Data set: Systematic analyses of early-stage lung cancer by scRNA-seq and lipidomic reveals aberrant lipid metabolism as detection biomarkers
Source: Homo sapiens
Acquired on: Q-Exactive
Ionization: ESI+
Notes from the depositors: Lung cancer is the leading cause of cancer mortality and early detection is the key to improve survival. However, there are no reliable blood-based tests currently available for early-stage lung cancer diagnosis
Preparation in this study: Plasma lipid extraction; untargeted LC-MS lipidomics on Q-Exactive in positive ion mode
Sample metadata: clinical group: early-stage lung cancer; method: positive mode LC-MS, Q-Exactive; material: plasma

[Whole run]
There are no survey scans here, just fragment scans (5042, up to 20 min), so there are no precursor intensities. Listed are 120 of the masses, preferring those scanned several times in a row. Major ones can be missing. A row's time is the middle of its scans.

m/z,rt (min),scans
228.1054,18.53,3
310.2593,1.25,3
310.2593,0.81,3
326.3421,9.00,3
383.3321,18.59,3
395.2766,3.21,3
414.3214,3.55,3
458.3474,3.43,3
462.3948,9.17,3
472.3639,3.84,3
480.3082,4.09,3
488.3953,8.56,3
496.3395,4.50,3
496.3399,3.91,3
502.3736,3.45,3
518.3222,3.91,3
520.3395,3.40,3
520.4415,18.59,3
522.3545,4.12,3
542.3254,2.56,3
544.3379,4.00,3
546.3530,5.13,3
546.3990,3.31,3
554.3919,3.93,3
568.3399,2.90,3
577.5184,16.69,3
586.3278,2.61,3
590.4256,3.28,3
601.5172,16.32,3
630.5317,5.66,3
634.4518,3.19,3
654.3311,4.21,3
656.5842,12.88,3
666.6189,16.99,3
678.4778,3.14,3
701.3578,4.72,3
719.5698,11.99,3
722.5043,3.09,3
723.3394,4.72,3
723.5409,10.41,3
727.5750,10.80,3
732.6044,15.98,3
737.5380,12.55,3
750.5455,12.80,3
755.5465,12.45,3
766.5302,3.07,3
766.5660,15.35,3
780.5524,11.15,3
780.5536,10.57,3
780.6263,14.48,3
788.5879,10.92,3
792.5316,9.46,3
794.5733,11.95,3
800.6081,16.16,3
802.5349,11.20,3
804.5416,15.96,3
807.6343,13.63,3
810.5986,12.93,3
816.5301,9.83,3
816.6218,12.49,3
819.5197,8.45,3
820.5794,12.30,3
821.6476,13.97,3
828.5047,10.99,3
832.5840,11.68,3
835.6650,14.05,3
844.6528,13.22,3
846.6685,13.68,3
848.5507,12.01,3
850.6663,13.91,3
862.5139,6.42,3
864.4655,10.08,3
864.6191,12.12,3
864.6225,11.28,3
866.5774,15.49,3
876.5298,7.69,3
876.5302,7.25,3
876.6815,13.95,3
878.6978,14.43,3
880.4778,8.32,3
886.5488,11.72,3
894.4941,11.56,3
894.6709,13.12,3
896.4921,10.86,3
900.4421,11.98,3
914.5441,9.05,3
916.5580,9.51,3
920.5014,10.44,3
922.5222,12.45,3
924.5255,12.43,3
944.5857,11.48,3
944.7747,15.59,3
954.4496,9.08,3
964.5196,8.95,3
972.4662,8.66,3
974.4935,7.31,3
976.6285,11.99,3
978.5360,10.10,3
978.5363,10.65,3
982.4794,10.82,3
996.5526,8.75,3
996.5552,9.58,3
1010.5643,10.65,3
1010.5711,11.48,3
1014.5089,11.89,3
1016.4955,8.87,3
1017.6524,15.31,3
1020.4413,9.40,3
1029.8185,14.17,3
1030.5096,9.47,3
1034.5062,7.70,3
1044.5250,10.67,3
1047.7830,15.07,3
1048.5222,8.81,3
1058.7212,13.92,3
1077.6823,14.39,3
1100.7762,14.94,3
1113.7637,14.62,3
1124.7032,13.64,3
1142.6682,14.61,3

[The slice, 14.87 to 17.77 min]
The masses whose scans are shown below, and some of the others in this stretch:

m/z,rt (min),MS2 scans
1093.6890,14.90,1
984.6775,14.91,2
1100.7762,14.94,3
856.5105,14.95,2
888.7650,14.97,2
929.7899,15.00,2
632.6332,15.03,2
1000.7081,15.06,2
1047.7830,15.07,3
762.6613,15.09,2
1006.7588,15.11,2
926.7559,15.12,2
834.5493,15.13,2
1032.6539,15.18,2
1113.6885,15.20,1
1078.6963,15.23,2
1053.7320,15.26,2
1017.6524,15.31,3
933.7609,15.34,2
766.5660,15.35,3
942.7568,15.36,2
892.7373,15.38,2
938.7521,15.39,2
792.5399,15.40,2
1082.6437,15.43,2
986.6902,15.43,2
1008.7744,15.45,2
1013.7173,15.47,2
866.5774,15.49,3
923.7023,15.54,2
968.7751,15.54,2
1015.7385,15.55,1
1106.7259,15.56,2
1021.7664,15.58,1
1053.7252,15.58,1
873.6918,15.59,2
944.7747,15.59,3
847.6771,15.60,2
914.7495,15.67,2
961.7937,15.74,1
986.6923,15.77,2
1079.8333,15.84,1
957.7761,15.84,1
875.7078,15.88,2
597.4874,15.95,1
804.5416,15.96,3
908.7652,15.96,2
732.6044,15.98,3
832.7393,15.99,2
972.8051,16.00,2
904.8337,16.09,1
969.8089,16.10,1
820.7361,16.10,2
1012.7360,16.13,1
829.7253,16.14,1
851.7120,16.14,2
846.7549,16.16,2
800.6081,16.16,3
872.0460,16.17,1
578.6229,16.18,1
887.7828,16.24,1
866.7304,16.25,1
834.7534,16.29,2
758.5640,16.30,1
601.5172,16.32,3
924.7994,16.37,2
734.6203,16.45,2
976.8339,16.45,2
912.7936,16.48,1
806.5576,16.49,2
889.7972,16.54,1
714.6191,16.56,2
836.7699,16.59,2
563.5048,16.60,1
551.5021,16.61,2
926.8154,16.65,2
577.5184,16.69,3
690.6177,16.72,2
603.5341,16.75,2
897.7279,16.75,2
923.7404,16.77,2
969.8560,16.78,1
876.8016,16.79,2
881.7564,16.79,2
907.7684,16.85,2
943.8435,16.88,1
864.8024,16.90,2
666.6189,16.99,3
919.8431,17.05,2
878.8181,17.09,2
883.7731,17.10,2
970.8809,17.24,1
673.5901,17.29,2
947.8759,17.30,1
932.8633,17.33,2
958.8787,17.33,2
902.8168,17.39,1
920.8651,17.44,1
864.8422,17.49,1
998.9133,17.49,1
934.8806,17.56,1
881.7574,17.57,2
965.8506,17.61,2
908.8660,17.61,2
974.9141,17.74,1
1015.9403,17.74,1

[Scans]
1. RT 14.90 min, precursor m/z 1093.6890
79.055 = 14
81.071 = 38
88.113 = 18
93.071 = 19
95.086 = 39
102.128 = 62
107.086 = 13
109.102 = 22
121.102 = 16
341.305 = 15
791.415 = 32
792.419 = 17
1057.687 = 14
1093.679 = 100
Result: By mass alone: 121.102 C9H13+, 109.102 C8H13+, 107.086 C8H11+, 102.128 C6H16N+, 95.086 C7H11+, 93.071 C7H9+, 88.113 C5H14N+, 81.071 C6H9+, 79.055 C6H7+.

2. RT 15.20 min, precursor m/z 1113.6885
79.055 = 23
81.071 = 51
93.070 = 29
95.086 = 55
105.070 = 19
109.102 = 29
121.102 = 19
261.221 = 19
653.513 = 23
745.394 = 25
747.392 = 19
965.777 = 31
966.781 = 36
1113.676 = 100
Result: By mass alone: 121.102 C9H13+, 109.102 C8H13+, 105.070 C8H9+, 95.086 C7H11+, 93.070 C7H9+, 81.071 C6H9+, 79.055 C6H7+.

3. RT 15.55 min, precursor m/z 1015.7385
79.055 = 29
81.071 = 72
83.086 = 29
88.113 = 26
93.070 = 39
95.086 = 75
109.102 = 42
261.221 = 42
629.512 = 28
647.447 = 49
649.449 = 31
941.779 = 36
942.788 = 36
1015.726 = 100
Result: By mass alone: 109.102 C8H13+, 95.086 C7H11+, 93.070 C7H9+, 88.113 C5H14N+, 83.086 C6H11+, 81.071 C6H9+, 79.055 C6H7+.

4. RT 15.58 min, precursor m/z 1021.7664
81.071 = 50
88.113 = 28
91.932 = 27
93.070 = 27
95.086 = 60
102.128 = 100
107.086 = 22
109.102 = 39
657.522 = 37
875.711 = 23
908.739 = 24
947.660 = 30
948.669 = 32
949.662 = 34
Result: Mass differences fit C6H10O4 to 875.711. By mass alone: 109.102 C8H13+, 107.086 C8H11+, 102.128 C6H16N+, 95.086 C7H11+, 93.070 C7H9+, 88.113 C5H14N+, 81.071 C6H9+.

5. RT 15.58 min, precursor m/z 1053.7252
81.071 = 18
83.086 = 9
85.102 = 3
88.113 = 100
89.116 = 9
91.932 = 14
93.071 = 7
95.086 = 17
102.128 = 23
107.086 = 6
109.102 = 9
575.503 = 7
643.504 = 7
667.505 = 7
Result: By mass alone: 109.102 C8H13+, 107.086 C8H11+, 102.128 C6H16N+, 95.086 C7H11+, 93.071 C7H9+, 88.113 C5H14N+, 83.086 C6H11+, 81.071 C6H9+.

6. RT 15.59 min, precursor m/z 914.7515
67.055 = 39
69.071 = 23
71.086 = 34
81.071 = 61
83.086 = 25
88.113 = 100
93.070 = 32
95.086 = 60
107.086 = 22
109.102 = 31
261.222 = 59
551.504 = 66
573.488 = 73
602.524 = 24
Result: By mass alone: 109.102 C8H13+, 107.086 C8H11+, 95.086 C7H11+, 93.070 C7H9+, 88.113 C5H14N+, 83.086 C6H11+, 81.071 C6H9+, 71.086 C5H11+, 69.071 C5H9+, 67.055 C5H7+.

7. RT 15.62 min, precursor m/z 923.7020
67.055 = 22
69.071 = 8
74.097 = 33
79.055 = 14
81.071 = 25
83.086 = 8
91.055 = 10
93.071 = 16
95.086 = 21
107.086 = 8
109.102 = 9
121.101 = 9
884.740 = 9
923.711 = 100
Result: Best ion formula, uncertain: C59H96NaO6+. Confidence 0.61.
Peak assignments: 67.055 = C5H7+; 69.071 = C5H9+; 79.055 = C6H7+; 81.071 = C6H9+; 83.086 = C6H11+; 91.055 = C7H7+; 93.071 = C7H9+; 95.086 = C7H11+; 107.086 = C8H11+; 109.102 = C8H13+; 121.101 = C9H13+; 923.711 = precursor

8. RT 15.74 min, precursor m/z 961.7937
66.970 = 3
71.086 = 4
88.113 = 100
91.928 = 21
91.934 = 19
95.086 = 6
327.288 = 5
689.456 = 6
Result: Best ion formula, uncertain: C61H105N2O6+. This ion alone may not settle the call. Confidence 0.90.
Peak assignments: 71.086 = C5H11+; 88.113 = C5H14N+; 95.086 = C7H11+

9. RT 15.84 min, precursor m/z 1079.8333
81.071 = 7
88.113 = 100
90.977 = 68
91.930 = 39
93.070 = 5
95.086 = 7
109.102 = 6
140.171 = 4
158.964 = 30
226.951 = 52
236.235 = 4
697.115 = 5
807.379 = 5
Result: By mass alone: 109.102 C8H13+, 95.086 C7H11+, 93.070 C7H9+, 88.113 C5H14N+, 81.071 C6H9+.

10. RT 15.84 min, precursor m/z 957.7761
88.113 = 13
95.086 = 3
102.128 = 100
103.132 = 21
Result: By mass alone: 102.128 C6H16N+, 88.113 C5H14N+.

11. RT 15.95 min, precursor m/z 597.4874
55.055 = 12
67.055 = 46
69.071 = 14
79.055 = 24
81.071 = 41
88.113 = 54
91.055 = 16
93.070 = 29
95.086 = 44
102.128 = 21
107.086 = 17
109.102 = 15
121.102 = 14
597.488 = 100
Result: The ion is C39H65O4+. Confidence 0.98.
Peak assignments: 55.055 = C4H7+; 67.055 = C5H7+; 69.071 = C5H9+; 79.055 = C6H7+; 81.071 = C6H9+; 91.055 = C7H7+; 93.070 = C7H9+; 95.086 = C7H11+; 107.086 = C8H11+; 109.102 = C8H13+; 121.102 = C9H13+; 597.488 = precursor

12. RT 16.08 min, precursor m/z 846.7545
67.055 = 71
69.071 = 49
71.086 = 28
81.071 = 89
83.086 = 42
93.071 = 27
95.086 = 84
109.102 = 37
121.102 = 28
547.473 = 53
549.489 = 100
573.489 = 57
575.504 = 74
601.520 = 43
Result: triacylglycerol; TG 50:3; C53H96O6; [M+NH4]+. Sum composition; the individual chains are not resolved.
Peak assignments: 67.055 = C5H7+; 69.071 = C5H9+; 71.086 = C5H11+; 81.071 = C6H9+; 83.086 = C6H11+; 93.071 = C7H9+; 95.086 = C7H11+; 109.102 = C8H13+; 121.102 = C9H13+; 547.473 = C35H63O4+; 549.489 = C35H65O4+; 573.489 = C37H65O4+; 575.504 = C37H67O4+; 601.520 = C39H69O4+

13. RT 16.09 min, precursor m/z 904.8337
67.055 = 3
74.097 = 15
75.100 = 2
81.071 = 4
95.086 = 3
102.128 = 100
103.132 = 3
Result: Best ion formula, uncertain: C57H110NO6+. Confidence 0.86.
Peak assignments: 81.071 = C6H9+

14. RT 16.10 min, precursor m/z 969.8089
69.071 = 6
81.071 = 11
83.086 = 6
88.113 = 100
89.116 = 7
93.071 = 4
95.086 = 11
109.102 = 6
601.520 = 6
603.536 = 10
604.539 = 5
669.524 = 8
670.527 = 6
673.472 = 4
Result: By mass alone: 109.102 C8H13+, 95.086 C7H11+, 88.113 C5H14N+, 83.086 C6H11+, 81.071 C6H9+, 69.071 C5H9+.

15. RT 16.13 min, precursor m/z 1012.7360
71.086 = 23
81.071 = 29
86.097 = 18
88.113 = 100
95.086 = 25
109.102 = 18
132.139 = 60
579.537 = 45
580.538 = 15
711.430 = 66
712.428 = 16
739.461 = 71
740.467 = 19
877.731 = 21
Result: By mass alone: 132.139 C7H18NO+, 109.102 C8H13+, 95.086 C7H11+, 88.113 C5H14N+, 86.097 C5H12N+, 81.071 C6H9+, 71.086 C5H11+. Often a marker: 86.097 (leucine or isoleucine immonium); isomers are possible.

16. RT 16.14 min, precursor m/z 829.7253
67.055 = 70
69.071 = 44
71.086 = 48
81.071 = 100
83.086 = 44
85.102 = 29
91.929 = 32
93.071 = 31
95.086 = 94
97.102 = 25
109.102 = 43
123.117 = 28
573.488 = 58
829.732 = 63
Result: Appears at about the same time as scan 12, and together they fit one molecule, C53H96O6, as [M+NH4]+ there and [M+H]+ here. The ion is then C53H97O6+.
Peak assignments: 67.055 = C5H7+; 69.071 = C5H9+; 71.086 = C5H11+; 81.071 = C6H9+; 83.086 = C6H11+; 85.102 = C6H13+; 93.071 = C7H9+; 95.086 = C7H11+; 97.102 = C7H13+; 109.102 = C8H13+; 123.117 = C9H15+; 573.488 = C37H65O4+; 829.732 = precursor

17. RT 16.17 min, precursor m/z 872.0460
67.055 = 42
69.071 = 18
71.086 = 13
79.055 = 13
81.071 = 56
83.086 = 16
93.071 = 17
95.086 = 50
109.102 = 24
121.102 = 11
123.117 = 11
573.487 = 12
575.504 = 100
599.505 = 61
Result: By mass alone: 123.117 C9H15+, 121.102 C9H13+, 109.102 C8H13+, 95.086 C7H11+, 93.071 C7H9+, 83.086 C6H11+, 81.071 C6H9+, 79.055 C6H7+, 71.086 C5H11+, 69.071 C5H9+, 67.055 C5H7+.

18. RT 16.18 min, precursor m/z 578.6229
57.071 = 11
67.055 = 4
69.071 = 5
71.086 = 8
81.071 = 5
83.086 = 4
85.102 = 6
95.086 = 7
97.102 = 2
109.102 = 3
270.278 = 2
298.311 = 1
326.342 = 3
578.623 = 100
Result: The ion is C39H80NO+. Confidence 0.96.
Peak assignments: 57.071 = C4H9+; 67.055 = C5H7+; 69.071 = C5H9+; 71.086 = C5H11+; 81.071 = C6H9+; 83.086 = C6H11+; 85.102 = C6H13+; 95.086 = C7H11+; 97.102 = C7H13+; 109.102 = C8H13+; 298.311 = C19H40NO+; 326.342 = C21H44NO+; 578.623 = precursor

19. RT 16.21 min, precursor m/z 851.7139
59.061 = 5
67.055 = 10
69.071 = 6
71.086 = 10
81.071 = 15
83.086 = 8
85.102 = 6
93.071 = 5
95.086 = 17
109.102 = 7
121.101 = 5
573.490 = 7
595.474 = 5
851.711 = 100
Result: Elutes with scan 12, and the two masses fit one molecule, C53H96O6, as [M+NH4]+ there and [M+Na]+ here. The ion is then C53H96NaO6+.
Peak assignments: 67.055 = C5H7+; 69.071 = C5H9+; 71.086 = C5H11+; 81.071 = C6H9+; 83.086 = C6H11+; 85.102 = C6H13+; 93.071 = C7H9+; 95.086 = C7H11+; 109.102 = C8H13+; 121.101 = C9H13+; 595.474 = C37H64NaO4+; 851.711 = precursor

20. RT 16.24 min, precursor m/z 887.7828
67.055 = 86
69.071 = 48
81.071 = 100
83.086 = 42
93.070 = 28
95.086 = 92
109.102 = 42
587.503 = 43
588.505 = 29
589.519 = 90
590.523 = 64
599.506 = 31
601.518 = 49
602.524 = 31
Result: The ion is C55H103N2O6+. This ion alone may not settle the call. Confidence 0.91.
Peak assignments: 67.055 = C5H7+; 69.071 = C5H9+; 81.071 = C6H9+; 83.086 = C6H11+; 93.070 = C7H9+; 95.086 = C7H11+; 109.102 = C8H13+; 588.505 = C37H66NO4+; 599.506 = C39H67O4+; 601.518 = C34H69N2O6+

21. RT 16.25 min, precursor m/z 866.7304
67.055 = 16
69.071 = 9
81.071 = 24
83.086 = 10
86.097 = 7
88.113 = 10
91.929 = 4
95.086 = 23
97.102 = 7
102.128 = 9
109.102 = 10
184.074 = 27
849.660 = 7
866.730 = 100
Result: By mass alone: 109.102 C8H13+, 102.128 C6H16N+, 97.102 C7H13+, 95.086 C7H11+, 88.113 C5H14N+, 86.097 C5H12N+, 83.086 C6H11+, 81.071 C6H9+, 69.071 C5H9+, 67.055 C5H7+.

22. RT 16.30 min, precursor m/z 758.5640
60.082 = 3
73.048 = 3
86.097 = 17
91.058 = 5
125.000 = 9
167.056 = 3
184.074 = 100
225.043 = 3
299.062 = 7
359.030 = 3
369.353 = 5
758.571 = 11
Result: Lipid PC 34:2 (C42H80NO8P, [M+H]+); chains and positions are not fixed. Confidence 0.98.
Peak assignments: 86.097 = C5H12N+; 125.000 = C2H6O4P+; 184.074 = C5H15NO4P+; 369.353 = C27H45+; 758.571 = precursor

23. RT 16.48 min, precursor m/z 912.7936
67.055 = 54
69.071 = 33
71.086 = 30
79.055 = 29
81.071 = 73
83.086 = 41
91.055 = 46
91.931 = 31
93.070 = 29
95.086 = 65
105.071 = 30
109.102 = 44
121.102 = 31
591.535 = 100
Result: Ion C58H106NO6+, likely [M+NH4]+ of C58H102O6; structure open. Confidence 0.96. Class: Glycerolipids.
Peak assignments: 67.055 = C5H7+; 69.071 = C5H9+; 71.086 = C5H11+; 79.055 = C6H7+; 81.071 = C6H9+; 83.086 = C6H11+; 91.055 = C7H7+; 93.070 = C7H9+; 95.086 = C7H11+; 105.071 = C8H9+; 109.102 = C8H13+; 121.102 = C9H13+; 591.535 = C38H71O4+

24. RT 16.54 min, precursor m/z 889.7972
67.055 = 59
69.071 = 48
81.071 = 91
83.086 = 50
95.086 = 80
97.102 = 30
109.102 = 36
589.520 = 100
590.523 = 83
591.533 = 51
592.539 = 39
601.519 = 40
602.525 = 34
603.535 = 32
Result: The ion is C55H105N2O6+. This ion alone may not settle the call. Confidence 0.92.
Peak assignments: 67.055 = C5H7+; 69.071 = C5H9+; 81.071 = C6H9+; 83.086 = C6H11+; 95.086 = C7H11+; 97.102 = C7H13+; 109.102 = C8H13+; 591.533 = C33H71N2O6+

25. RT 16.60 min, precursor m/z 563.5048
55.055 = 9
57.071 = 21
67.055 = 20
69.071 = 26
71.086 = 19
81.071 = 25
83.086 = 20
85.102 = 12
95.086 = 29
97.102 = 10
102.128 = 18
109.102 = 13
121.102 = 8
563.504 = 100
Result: The ion is C36H67O4+. Confidence 0.99. Class: Glycerolipids.
Peak assignments: 55.055 = C4H7+; 57.071 = C4H9+; 67.055 = C5H7+; 69.071 = C5H9+; 71.086 = C5H11+; 81.071 = C6H9+; 83.086 = C6H11+; 85.102 = C6H13+; 95.086 = C7H11+; 97.102 = C7H13+; 109.102 = C8H13+; 121.102 = C9H13+; 563.504 = precursor

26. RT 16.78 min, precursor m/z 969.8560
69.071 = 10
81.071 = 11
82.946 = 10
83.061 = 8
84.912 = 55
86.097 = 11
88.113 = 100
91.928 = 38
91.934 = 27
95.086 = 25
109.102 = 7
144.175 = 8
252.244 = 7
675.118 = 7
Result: The ion is C61H113N2O6+. This ion alone may not settle the call. Confidence 0.92.
Peak assignments: 69.071 = C5H9+; 81.071 = C6H9+; 83.061 = C4H7N2+; 86.097 = C5H12N+; 88.113 = C5H14N+; 95.086 = C7H11+; 109.102 = C8H13+; 144.175 = C9H22N+

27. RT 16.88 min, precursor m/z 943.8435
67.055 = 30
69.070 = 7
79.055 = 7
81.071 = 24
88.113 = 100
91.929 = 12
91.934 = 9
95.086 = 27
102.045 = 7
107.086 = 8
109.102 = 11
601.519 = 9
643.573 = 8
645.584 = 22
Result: The ion is C59H111N2O6+. This ion alone may not settle the call. Confidence 0.96.
Peak assignments: 67.055 = C5H7+; 69.070 = C5H9+; 79.055 = C6H7+; 81.071 = C6H9+; 88.113 = C5H14N+; 95.086 = C7H11+; 107.086 = C8H11+; 109.102 = C8H13+; 643.573 = C42H75O4+

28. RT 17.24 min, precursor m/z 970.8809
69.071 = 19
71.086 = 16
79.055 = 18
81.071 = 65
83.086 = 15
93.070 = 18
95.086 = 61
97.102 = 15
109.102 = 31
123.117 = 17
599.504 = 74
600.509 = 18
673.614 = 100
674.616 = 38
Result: The ion is C62H116NO6+. Confidence 1.00. Class: Glycerolipids.
Peak assignments: 69.071 = C5H9+; 71.086 = C5H11+; 79.055 = C6H7+; 81.071 = C6H9+; 83.086 = C6H11+; 93.070 = C7H9+; 95.086 = C7H11+; 97.102 = C7H13+; 109.102 = C8H13+; 123.117 = C9H15+; 599.504 = C39H67O4+; 673.614 = C44H81O4+

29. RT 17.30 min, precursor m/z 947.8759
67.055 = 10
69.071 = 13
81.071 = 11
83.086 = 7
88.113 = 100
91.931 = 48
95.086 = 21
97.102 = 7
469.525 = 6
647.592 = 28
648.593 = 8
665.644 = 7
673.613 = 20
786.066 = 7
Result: The ion is C59H115N2O6+. This ion alone may not settle the call. Confidence 0.90.
Peak assignments: 67.055 = C5H7+; 69.071 = C5H9+; 81.071 = C6H9+; 83.086 = C6H11+; 88.113 = C5H14N+; 95.086 = C7H11+; 97.102 = C7H13+; 647.592 = C37H79N2O6+; 665.644 = C43H85O4+

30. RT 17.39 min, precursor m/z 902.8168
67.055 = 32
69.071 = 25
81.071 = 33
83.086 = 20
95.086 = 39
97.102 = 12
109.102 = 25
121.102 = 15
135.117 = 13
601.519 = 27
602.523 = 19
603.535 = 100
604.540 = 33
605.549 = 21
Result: The ion is C55H109NNaO6+. This ion alone may not settle the call. Confidence 0.93.
Peak assignments: 67.055 = C5H7+; 69.071 = C5H9+; 81.071 = C6H9+; 83.086 = C6H11+; 95.086 = C7H11+; 97.102 = C7H13+; 109.102 = C8H13+; 121.102 = C9H13+; 135.117 = C10H15+; 601.519 = C37H70NaO4+; 603.535 = C37H72NaO4+

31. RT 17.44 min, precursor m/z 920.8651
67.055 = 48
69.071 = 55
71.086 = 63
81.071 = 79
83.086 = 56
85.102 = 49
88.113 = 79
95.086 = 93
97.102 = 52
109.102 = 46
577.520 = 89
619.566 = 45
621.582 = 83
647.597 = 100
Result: The ion is C58H114NO6+. Confidence 0.99. Class: Glycerolipids.
Peak assignments: 67.055 = C5H7+; 69.071 = C5H9+; 71.086 = C5H11+; 81.071 = C6H9+; 83.086 = C6H11+; 85.102 = C6H13+; 95.086 = C7H11+; 97.102 = C7H13+; 109.102 = C8H13+; 577.520 = C37H69O4+; 619.566 = C40H75O4+; 621.582 = C40H77O4+; 647.597 = C42H79O4+

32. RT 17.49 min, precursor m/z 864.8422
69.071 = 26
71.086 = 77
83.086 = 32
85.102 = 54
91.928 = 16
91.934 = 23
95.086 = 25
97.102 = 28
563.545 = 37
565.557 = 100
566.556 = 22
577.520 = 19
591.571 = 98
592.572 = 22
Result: The ion is C55H110NO5+. Confidence 0.99. Class: Glycerolipids.
Peak assignments: 69.071 = C5H9+; 71.086 = C5H11+; 83.086 = C6H11+; 85.102 = C6H13+; 95.086 = C7H11+; 97.102 = C7H13+; 563.545 = C37H71O3+; 565.557 = C37H73O3+; 566.556 = C36H72NO3+; 591.571 = C39H75O3+

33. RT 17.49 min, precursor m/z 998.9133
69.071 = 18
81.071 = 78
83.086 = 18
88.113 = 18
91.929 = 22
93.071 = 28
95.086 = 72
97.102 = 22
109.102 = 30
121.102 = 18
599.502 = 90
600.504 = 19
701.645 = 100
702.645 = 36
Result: The ion is C64H120NO6+. Confidence 1.00. Class: Glycerolipids.
Peak assignments: 69.071 = C5H9+; 81.071 = C6H9+; 83.086 = C6H11+; 93.071 = C7H9+; 95.086 = C7H11+; 97.102 = C7H13+; 109.102 = C8H13+; 121.102 = C9H13+; 701.645 = C46H85O4+; 702.645 = C45H84NO4+

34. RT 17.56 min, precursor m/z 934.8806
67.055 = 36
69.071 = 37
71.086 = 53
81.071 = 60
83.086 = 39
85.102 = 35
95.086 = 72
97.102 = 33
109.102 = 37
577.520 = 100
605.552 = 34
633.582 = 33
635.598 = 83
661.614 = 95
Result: Lipid: TG 56:1 (C59H112O6, [M+NH4]+).
Peak assignments: 67.055 = C5H7+; 69.071 = C5H9+; 71.086 = C5H11+; 81.071 = C6H9+; 83.086 = C6H11+; 85.102 = C6H13+; 95.086 = C7H11+; 97.102 = C7H13+; 109.102 = C8H13+; 577.520 = C37H69O4+; 605.552 = C39H73O4+; 633.582 = C41H77O4+; 635.598 = C41H79O4+; 661.614 = C43H81O4+

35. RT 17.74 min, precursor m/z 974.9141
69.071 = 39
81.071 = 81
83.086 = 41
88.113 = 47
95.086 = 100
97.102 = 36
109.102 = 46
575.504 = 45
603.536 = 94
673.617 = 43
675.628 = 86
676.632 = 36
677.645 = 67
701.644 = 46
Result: The ion is C62H120NO6+. Confidence 0.99. Class: Glycerolipids.
Peak assignments: 69.071 = C5H9+; 81.071 = C6H9+; 83.086 = C6H11+; 95.086 = C7H11+; 97.102 = C7H13+; 109.102 = C8H13+; 575.504 = C37H67O4+; 603.536 = C39H71O4+; 673.617 = C44H81O4+; 675.628 = C44H83O4+; 677.645 = C44H85O4+; 701.644 = C46H85O4+

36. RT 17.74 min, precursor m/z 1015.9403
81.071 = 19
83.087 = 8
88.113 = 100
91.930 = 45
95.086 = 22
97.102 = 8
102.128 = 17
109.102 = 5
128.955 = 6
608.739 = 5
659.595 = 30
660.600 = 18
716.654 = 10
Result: The ion is C64H123N2O6+. This ion alone may not settle the call. Confidence 0.92.
Peak assignments: 81.071 = C6H9+; 83.087 = C6H11+; 88.113 = C5H14N+; 95.086 = C7H11+; 97.102 = C7H13+; 102.128 = C6H16N+; 109.102 = C8H13+; 659.595 = C38H79N2O6+; 660.600 = C42H78NO4+; 716.654 = C46H86NO4+

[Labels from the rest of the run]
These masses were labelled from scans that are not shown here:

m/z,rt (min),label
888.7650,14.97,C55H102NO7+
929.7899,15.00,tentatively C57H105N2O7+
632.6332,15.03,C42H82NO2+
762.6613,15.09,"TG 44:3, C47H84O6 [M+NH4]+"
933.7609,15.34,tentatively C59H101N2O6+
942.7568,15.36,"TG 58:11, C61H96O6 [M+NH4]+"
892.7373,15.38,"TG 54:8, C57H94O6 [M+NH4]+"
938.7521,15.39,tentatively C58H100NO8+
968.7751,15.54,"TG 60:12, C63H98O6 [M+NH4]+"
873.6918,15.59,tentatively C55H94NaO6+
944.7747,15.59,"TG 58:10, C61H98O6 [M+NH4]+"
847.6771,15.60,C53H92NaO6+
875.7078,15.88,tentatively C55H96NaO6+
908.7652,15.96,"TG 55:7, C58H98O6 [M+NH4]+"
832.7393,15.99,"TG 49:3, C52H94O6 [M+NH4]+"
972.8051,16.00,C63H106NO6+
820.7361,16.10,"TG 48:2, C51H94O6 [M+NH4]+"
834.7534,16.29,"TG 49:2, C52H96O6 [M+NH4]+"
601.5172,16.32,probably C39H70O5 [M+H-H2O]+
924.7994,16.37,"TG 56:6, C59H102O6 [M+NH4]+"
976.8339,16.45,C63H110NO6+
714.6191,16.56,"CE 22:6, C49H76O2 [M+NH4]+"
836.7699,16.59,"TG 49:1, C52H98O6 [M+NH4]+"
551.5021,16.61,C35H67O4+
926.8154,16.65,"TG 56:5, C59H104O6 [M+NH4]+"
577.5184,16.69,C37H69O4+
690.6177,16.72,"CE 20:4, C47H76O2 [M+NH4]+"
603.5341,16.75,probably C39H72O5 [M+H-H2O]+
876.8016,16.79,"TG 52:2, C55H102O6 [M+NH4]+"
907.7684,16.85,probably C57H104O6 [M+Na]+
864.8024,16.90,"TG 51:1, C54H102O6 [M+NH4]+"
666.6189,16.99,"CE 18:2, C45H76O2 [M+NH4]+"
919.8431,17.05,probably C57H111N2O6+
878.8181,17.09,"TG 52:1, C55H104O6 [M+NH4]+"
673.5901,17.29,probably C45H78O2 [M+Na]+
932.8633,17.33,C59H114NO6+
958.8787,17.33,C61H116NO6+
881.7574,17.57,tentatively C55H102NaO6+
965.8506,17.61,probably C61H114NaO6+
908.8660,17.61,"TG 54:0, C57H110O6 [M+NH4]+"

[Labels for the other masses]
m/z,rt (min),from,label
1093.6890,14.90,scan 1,unassigned
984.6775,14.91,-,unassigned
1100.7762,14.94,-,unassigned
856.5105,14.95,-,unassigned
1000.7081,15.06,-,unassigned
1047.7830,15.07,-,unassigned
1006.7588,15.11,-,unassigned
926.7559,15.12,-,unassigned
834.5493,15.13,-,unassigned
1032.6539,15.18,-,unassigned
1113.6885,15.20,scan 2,unassigned
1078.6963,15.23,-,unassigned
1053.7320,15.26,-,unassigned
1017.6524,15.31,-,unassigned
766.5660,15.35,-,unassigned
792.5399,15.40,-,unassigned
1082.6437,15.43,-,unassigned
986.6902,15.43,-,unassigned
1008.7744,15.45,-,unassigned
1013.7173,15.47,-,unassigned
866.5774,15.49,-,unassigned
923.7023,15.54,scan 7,tentatively C59H96NaO6+
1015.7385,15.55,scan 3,unassigned
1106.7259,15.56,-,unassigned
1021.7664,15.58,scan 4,unassigned
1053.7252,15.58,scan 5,unassigned
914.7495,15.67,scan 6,unassigned
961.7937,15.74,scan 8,tentatively C61H105N2O6+
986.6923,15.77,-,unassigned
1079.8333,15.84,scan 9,unassigned
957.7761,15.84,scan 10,unassigned
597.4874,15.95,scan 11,C39H65O4+
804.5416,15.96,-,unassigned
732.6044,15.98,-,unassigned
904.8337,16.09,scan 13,tentatively C57H110NO6+
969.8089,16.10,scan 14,unassigned
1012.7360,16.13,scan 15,unassigned
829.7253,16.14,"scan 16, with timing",probably [M+H]+ of the molecule that gives 846.7549 (TG 50:3)
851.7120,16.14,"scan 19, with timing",probably [M+Na]+ of the molecule that gives 846.7549 (TG 50:3)
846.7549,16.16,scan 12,"TG 50:3, C53H96O6 [M+NH4]+"
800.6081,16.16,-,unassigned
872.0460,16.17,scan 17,unassigned
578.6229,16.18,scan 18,C39H80NO+
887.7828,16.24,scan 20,probably C55H103N2O6+
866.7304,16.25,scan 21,unassigned
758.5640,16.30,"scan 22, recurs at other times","PC 34:2, C42H80NO8P [M+H]+ (perhaps background, or a peak's tail)"
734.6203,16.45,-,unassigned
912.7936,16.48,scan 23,probably C58H102O6 [M+NH4]+
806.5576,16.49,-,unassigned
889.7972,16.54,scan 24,probably C55H105N2O6+
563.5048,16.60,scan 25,C36H67O4+
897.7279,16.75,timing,probably [M+K]+ of the molecule that gives 876.8016 (TG 52:2)
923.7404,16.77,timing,probably [M+K]+ of the molecule that gives 907.7684 (C57H104O6)
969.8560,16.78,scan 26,probably C61H113N2O6+
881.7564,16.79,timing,probably [M+Na]+ of the molecule that gives 876.8016 (TG 52:2)
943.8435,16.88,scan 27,probably C59H111N2O6+
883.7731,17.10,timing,probably [M+Na]+ of the molecule that gives 878.8181 (TG 52:1)
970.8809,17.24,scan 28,C62H116NO6+
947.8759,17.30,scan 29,probably C59H115N2O6+
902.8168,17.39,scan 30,probably C55H109NNaO6+
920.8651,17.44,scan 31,C58H114NO6+
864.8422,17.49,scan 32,C55H110NO5+
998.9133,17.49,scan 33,C64H120NO6+
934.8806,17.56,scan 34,"TG 56:1, C59H112O6 [M+NH4]+"
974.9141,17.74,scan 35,C62H120NO6+
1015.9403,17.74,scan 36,probably C64H123N2O6+

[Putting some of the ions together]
- At 16.16 min, 3 masses probably come from one molecule, TG 50:3 (C53H96O6): 846.7549 [M+NH4]+, 829.7253 [M+H]+ and 851.7120 [M+Na]+.
- At 16.79 min, 3 masses probably come from one molecule, TG 52:2 (C55H102O6): 876.8016 [M+NH4]+, 881.7564 [M+Na]+ and 897.7279 [M+K]+.
- At 16.85 min, 2 masses probably come from one molecule, C57H104O6: 907.7684 [M+Na]+ and 923.7404 [M+K]+.
- At 17.09 min, 2 masses probably come from one molecule, TG 52:1 (C55H104O6): 878.8181 [M+NH4]+ and 883.7731 [M+Na]+.